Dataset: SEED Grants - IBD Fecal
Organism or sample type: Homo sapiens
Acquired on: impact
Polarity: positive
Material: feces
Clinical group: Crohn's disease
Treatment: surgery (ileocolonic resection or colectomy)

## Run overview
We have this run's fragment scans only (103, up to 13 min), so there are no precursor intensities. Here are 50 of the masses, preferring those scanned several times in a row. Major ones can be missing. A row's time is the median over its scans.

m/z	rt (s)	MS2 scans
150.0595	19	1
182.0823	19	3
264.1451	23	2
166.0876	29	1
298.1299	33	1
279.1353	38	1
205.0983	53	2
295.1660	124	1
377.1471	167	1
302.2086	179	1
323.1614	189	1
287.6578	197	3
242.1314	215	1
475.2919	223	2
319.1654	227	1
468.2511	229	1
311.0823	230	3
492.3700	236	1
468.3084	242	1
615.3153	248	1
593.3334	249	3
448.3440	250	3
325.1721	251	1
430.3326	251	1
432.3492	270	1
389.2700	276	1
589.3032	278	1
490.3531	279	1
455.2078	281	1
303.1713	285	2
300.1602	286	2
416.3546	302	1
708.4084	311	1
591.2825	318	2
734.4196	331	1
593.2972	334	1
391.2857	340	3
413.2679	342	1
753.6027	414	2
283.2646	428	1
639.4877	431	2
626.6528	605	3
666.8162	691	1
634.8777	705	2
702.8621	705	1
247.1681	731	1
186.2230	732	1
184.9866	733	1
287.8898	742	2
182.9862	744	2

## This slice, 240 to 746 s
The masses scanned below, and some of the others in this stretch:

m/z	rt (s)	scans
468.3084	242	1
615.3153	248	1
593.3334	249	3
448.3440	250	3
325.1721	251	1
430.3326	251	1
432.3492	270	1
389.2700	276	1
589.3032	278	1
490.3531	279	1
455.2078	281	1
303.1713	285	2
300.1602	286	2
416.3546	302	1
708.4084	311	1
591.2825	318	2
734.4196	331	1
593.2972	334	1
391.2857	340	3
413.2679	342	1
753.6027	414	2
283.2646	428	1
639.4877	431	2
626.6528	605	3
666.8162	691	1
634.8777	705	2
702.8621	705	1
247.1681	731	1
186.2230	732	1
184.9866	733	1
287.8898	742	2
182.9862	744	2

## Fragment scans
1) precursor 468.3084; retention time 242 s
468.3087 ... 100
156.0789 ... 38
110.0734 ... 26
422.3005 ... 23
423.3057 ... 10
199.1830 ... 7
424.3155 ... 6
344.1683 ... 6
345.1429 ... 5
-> The ion is C24H42N3O6+. A better scan would help confirm this. (p = 0.95).
Assigned peaks:
- 199.1830: C11H23N2O+
- 468.3087: C24H42N3O6+ (precursor)
Structure candidates for C24H41N3O6 [M+H]+, most likely first:
- O=C(O)CCCCCCCCCCCCCCCC(O)C(=O)NC(Cc1cnc[nH]1)C(=O)O (in silico) 9%
- CCCCCCCCC1OOC(CCCCCCCC(=O)NC(Cc2cnc[nH]2)C(=O)O)O1 (in silico) 4%
- something else 87%

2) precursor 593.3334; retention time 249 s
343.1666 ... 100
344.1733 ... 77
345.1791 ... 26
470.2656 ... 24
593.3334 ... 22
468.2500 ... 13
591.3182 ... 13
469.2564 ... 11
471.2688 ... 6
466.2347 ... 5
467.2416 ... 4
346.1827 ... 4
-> Likely formula C33H44N4O6 ([M+H]+, ion C33H45N4O6+). (p = 0.88). Likely class: Tetrapyrroles and derivatives.
Assigned peaks:
- 343.1666: C19H23N2O4+
- 344.1733: C14H24N4O6+•
- 466.2347: C26H32N3O5+
- 468.2500: C26H34N3O5+
- 470.2656: C26H36N3O5+
- 593.3334: C33H45N4O6+ (precursor)
Structure candidates for C33H44N4O6 [M+H]+, most likely first:
- CCC1=C(C)C(=O)NC1CC1=NC(=Cc2[nH]c(CC3NC(=O)C(CC)C3C)c(C)c2CCC(=O)O)C(CCC(=O)O)=C1C (in silico) 12%
- CCC=C(C)C(Cc1[nH]c(C=C2N=C(CC3NC(=O)C(C)=C3CC)C(C)=C2CCC(=O)O)c(CCC(=O)O)c1C)NC=O 4%
- something else 84%

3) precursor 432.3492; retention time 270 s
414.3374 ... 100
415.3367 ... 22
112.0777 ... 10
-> [M+H]+ of C27H45NO3; a weak lead is CC1CNC2C(C)C3C(CC4C5CCC6CC(O)CCC6(C)C5CCC43C)OC2(O)C1 or something close to it. (p = 0.51). Likely class: Steroids and steroid derivatives.
Assigned peaks:
- 414.3374: C27H44NO2+
Structure candidates for C27H45NO3 [M+H]+, most likely first:
- CC1CNC2C(C)C3C(CC4C5CCC6CC(O)CCC6(C)C5CCC43C)OC2(O)C1 35%
- CC1CNC2(CC1O)OC1CC3C4CCC5CC(O)CCC5(C)C4CCC3(C)C1C2C 6%
- Peimine, CC1CCC2N(C1)CC1C3CC4C(CC(O)C5CC(O)CCC54C)C3CCC1C2(C)O 3%
- something else 56%

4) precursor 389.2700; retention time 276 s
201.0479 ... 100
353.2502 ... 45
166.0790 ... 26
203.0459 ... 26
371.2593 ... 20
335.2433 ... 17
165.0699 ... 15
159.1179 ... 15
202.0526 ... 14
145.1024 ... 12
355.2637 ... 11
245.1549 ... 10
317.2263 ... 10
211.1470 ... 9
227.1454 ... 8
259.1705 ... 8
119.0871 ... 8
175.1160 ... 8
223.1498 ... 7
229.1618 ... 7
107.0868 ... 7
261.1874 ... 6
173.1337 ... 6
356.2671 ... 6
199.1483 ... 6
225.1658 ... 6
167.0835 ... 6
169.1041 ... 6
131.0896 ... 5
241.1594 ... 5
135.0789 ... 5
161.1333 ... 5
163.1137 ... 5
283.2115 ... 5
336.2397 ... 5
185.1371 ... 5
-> The ion is C24H37O4+.

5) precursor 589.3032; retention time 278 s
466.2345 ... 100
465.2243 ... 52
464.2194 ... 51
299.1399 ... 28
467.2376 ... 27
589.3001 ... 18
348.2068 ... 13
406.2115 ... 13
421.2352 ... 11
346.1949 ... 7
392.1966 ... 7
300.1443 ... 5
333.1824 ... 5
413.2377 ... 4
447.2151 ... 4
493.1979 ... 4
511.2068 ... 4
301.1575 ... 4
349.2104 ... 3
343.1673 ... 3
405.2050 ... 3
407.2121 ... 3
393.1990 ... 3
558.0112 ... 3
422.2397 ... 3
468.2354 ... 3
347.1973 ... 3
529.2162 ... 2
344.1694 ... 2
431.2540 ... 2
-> Likely formula C33H40N4O6 ([M+H]+, ion C33H41N4O6+). (p = 0.86). Likely class: Tetrapyrroles and derivatives.
Assigned peaks:
- 299.1399: C17H19N2O3+
- 333.1824: C18H25N2O4+
- 348.2068: C19H28N2O4+•
- 406.2115: C21H30N2O6+•
- 421.2352: C22H33N2O6+
- 464.2194: C26H30N3O5+
- 466.2345: C26H32N3O5+
- 589.3001: C33H41N4O6+ (precursor)
Structure candidates for C33H40N4O6 [M+H]+, most likely first:
- CC=C1C(=CC2=NC(=Cc3[nH]c(CC4NC(=O)C(CC)=C4C)c(C)c3CCC(=O)O)C(CCC(=O)O)=C2C)NC(=O)C1C (in silico) 13%
- something else 87%

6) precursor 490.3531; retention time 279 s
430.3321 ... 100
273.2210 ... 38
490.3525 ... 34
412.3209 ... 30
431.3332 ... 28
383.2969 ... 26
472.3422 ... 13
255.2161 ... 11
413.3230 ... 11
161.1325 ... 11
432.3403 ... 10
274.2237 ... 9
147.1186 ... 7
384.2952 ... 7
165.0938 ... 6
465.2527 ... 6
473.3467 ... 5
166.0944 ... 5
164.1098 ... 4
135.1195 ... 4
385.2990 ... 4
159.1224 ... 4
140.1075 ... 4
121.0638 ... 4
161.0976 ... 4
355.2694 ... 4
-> Likely formula C29H47NO5 ([M+H]+, ion C29H48NO5+). (p = 0.88). Likely class: Steroids and steroid derivatives. A better scan would help confirm this.
Assigned peaks:
- 140.1075: C8H14NO+
- 147.1186: C11H15+
- 161.0976: C11H13O+
- 383.2969: C26H39O2+
- 430.3321: C27H44NO3+
- 490.3525: C29H48NO5+ (precursor)
Structure candidates for C29H47NO5 [M+H]+, most likely first:
- CC(=O)OC1CC(CO)CNC12OC1CC3C4CCC5CC(O)CCC5(C)C4CCC3(C)C1C2C (in silico) 15%
- something else 85%

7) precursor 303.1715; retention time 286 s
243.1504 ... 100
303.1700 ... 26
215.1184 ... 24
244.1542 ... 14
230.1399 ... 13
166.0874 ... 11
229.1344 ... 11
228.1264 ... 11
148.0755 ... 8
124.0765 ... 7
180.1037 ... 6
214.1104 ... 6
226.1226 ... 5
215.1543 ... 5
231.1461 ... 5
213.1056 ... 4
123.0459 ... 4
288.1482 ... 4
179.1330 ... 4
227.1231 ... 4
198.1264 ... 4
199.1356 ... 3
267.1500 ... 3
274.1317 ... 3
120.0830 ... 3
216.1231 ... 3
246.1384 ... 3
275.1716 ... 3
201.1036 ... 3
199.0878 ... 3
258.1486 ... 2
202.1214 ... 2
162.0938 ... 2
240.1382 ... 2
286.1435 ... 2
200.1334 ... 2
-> [M+H]+ of C17H22N2O3; a weak lead is CCC1=C(C)C(=O)NC1=Cc1[nH]c(C)c(CCC(=O)O)c1C or something close to it. (p = 0.51). Likely class: Tetrapyrroles and derivatives.
Assigned peaks:
- 124.0765: C7H10NO+
- 166.0874: C9H12NO2+
- 180.1037: C10H14NO2+
- 215.1184: C13H15N2O+
- 228.1264: C14H16N2O+•
- 229.1344: C14H17N2O+
- 243.1504: C15H19N2O+
- 303.1700: C17H23N2O3+ (precursor)
Structure candidates for C17H22N2O3 [M+H]+, most likely first:
- CCC1=C(C)C(=O)NC1=Cc1[nH]c(C)c(CCC(=O)O)c1C 20%
- CCC1=C(CC)C(=Cc2[nH]cc(CCC(=O)O)c2C)NC1=O 4%
- CCC1=C(C)C(=O)NC1=Cc1cc(C)c(CCCC(=O)O)[nH]1 3%
- something else 73%

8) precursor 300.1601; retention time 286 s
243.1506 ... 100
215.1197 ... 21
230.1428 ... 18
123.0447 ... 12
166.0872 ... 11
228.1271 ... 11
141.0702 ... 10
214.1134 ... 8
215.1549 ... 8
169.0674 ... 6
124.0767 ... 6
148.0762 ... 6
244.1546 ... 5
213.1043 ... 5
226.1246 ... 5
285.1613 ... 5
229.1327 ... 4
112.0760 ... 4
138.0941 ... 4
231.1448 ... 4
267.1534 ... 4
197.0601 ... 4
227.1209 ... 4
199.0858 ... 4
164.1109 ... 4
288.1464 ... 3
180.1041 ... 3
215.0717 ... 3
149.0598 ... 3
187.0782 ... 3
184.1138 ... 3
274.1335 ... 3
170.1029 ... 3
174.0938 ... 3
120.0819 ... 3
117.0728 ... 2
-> The ion is C18H22NO3+. A better scan would help confirm this. Much of the strong signal is not assigned to this ion.

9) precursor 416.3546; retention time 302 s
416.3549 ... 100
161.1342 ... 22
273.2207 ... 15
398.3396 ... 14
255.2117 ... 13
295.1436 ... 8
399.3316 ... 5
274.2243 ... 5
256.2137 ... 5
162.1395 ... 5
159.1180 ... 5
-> The ion is C27H46NO2+. A better scan would help confirm this.

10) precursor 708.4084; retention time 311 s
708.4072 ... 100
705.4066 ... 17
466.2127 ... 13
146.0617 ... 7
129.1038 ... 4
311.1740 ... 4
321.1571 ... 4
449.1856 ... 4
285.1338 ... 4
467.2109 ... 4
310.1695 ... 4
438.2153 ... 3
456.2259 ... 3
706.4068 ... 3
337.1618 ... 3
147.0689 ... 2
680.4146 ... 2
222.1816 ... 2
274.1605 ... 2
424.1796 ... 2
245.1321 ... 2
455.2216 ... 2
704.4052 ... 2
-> Neutral losses: CO to 680.4146. By mass alone: 129.1038 C6H13N2O+.

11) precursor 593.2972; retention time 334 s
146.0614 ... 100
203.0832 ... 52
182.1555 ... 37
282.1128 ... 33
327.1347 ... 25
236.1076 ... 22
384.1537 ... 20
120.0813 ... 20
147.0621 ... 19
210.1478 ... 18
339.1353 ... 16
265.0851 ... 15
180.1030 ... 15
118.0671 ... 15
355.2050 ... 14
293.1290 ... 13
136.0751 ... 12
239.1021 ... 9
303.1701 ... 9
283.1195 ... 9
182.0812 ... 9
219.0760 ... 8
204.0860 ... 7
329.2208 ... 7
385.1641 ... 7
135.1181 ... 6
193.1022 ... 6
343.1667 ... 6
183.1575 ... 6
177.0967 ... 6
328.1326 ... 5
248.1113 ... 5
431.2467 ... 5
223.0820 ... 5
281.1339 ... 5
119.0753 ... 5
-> Ion formula probably C32H41N4O7+. (p = 0.87).
Assigned peaks:
- 120.0813: C8H10N+
- 135.1181: C10H15+
- 136.0751: C6H8N4+•
- 146.0614: C9H8NO+
- 180.1030: C10H14NO2+
- 182.1555: C11H20NO+
- 193.1022: C15H13+
- 203.0832: C11H11N2O2+
- 210.1478: C10H18N4O+•
- 223.0820: C8H15O7+
- 236.1076: C16H14NO+
- 265.0851: C12H13N2O5+
- 281.1339: C22H17+
- 293.1290: C18H17N2O2+
- 327.1347: C18H19N2O4+
- 329.2208: C15H29N4O4+
- 339.1353: C19H19N2O4+
- 343.1667: C19H23N2O4+
- 355.2050: C21H27N2O3+
- 384.1537: C29H20O+•
- 431.2467: C26H31N4O2+

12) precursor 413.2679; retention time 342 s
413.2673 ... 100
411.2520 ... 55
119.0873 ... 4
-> The ion is C24H38NaO4+.

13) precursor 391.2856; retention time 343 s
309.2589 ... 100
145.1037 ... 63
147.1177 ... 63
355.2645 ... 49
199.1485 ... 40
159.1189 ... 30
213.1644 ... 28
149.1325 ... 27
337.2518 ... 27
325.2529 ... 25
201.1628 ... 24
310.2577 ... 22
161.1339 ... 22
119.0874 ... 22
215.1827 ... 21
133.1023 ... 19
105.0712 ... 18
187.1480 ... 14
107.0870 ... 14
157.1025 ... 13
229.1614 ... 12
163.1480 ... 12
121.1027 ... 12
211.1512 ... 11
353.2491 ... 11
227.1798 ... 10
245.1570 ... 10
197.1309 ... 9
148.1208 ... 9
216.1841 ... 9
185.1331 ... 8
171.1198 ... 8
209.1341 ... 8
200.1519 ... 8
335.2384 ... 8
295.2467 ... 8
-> [M+H]+ of C24H38O4; best candidate, uncertain: 12-Ketolithocholic acid, CC(CCC(=O)O)C1CCC2C3CCC4CC(O)CCC4(C)C3CC(=O)C12C. (p = 0.55). Likely class: Steroids and steroid derivatives.
Assigned peaks:
- 105.0712: C8H9+
- 107.0870: C8H11+
- 121.1027: C9H13+
- 133.1023: C10H13+
- 147.1177: C11H15+
- 157.1025: C12H13+
- 159.1189: C12H15+
- 161.1339: C12H17+
- 185.1331: C14H17+
- 199.1485: C15H19+
- 209.1341: C16H17+
- 213.1644: C16H21+
- 227.1798: C17H23+
- 229.1614: C16H21O+
- 309.2589: C23H33+
- 325.2529: C23H33O+
- 355.2645: C24H35O2+
Structure candidates for C24H38O4 [M+H]+, most likely first:
- 12-Ketolithocholic acid, CC(CCC(=O)O)C1CCC2C3CCC4CC(O)CCC4(C)C3CC(=O)C12C 55%
- CC(CC(O)C(=O)O)C1CCC2C3CCC4CCCCC4(C)C3CC(=O)C12C 5%
- 7beta-Hydroxy-12-oxo-5beta-cholan-24-oic Acid, CC(CCC(=O)O)C1CCC2C3C(O)CC4CCCCC4(C)C3CC(=O)C12C 4%
- something else 36%

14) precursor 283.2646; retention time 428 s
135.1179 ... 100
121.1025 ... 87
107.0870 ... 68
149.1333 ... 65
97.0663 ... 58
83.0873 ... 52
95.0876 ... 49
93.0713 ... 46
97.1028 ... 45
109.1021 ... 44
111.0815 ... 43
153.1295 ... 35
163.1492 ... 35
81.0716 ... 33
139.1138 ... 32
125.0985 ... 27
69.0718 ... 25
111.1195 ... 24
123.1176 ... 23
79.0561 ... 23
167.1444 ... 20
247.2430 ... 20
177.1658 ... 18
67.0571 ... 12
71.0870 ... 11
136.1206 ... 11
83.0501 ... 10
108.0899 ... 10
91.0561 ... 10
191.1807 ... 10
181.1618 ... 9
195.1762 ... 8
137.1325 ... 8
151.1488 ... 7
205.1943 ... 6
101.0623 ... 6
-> Likely formula C18H34O2 ([M+H]+, ion C18H35O2+). (p = 0.86). Likely class: Fatty Acyls.
Assigned peaks:
- 83.0501: C5H7O+
- 93.0713: C7H9+
- 97.0663: C6H9O+
- 97.1028: C7H13+
- 107.0870: C8H11+
- 109.1021: C8H13+
- 111.0815: C7H11O+
- 121.1025: C9H13+
- 123.1176: C9H15+
- 135.1179: C10H15+
- 137.1325: C10H17+
- 149.1333: C11H17+
- 151.1488: C11H19+
- 167.1444: C11H19O+
- 195.1762: C13H23O+
- 247.2430: C18H31+

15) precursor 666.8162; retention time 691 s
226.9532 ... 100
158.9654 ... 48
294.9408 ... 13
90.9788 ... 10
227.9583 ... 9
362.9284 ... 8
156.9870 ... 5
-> Reads as inorganic or metal-containing ion. (p = 0.80)

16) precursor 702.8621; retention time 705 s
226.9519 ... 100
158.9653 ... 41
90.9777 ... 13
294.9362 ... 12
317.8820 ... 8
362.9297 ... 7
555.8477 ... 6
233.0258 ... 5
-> Reads as salt cluster ion. A better scan would help confirm this. (p = 0.80)

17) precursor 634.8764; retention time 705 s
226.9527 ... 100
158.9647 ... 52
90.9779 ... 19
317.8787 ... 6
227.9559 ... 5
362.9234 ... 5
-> Reads as salt cluster ion. (p = 0.80)

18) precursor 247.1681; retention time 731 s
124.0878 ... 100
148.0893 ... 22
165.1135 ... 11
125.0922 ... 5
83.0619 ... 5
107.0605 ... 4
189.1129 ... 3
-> Ion formula probably C12H19N6+. A better scan would help confirm this. (p = 0.90).
Assigned peaks:
- 83.0619: C4H7N2+
- 107.0605: C6H7N2+
- 124.0878: C6H10N3+

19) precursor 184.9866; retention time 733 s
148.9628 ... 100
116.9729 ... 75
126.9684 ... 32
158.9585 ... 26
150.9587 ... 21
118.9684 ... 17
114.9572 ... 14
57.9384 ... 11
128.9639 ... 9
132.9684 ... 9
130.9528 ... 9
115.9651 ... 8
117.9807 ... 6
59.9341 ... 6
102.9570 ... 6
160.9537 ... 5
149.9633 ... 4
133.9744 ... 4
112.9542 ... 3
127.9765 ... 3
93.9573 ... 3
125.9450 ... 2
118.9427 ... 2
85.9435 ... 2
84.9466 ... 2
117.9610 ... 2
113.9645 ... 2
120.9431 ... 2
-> Reads as inorganic or metal-containing ion. (p = 0.80)

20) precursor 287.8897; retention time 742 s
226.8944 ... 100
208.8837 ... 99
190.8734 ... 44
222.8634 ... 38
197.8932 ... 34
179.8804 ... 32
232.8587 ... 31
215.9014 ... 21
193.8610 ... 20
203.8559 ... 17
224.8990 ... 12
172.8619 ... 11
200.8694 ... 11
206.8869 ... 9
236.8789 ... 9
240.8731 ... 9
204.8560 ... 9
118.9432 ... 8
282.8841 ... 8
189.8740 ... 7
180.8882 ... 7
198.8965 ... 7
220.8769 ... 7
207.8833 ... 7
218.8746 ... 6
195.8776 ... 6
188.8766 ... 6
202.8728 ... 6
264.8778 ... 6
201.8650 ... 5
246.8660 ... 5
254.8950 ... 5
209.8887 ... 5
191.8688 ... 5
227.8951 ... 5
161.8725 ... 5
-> Reads as inorganic or metal-containing ion. (p = 0.80)

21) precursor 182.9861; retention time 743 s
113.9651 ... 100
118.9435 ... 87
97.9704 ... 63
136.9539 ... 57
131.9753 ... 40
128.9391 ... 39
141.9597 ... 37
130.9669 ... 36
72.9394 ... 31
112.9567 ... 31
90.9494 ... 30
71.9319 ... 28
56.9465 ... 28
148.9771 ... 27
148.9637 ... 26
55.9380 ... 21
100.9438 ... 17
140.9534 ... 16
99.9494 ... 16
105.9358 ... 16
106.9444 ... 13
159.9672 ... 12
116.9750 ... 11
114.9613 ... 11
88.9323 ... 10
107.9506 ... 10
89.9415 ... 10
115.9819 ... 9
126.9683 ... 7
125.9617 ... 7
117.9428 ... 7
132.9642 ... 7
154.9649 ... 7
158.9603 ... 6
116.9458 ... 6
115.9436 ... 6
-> Reads as inorganic or metal-containing ion. (p = 0.80)

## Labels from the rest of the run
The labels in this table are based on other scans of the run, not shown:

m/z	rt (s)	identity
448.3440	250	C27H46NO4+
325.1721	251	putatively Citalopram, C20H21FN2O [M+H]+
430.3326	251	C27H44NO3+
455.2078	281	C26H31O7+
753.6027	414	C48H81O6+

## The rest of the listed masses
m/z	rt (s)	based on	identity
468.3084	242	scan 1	probably C24H42N3O6+
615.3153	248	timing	probably [M+Na]+ of the molecule that gives 593.3334 (C33H44N4O6)
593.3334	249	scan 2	probably C33H44N4O6 [M+H]+
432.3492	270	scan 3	tentatively CC1CNC2C(C)C3C(CC4C5CCC6CC(O)CCC6(C)C5CCC43C)OC2(O)C1 or an isomer, C27H45NO3 [M+H]+
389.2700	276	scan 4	probably C24H37O4+
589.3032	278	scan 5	probably C33H40N4O6 [M+H]+
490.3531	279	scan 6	probably C29H47NO5 [M+H]+
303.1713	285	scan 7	tentatively CCC1=C(C)C(=O)NC1=Cc1[nH]c(C)c(CCC(=O)O)c1C or an isomer, C17H22N2O3 [M+H]+
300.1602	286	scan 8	probably C18H22NO3+ (the spectrum may be mixed)
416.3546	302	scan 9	probably C27H46NO2+
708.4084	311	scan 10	unlabelled
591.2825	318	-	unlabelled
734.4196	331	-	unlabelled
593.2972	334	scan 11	tentatively C32H41N4O7+
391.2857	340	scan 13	tentatively 12-Ketolithocholic acid, C24H38O4 [M+H]+
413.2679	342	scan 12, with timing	probably [M+Na]+ of the molecule that gives 391.2857 (tentatively 12-Ketolithocholic acid)
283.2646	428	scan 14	probably C18H34O2 [M+H]+
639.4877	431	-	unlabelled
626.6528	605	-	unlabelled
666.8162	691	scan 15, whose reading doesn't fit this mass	unlabelled
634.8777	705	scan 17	probably a salt cluster ion
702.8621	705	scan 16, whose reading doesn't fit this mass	unlabelled
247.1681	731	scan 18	tentatively C12H19N6+
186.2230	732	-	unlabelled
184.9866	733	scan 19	probably an inorganic or metal-containing ion
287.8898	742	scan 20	probably an inorganic or metal-containing ion
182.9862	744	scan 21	probably an inorganic or metal-containing ion

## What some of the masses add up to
- At 249 s, 2 masses probably come from one molecule, C33H44N4O6: 593.3334 [M+H]+ and 615.3153 [M+Na]+.
- At 340 s, 2 masses probably come from one molecule, tentatively 12-Ketolithocholic acid (C24H38O4): 391.2857 [M+H]+ and 413.2679 [M+Na]+.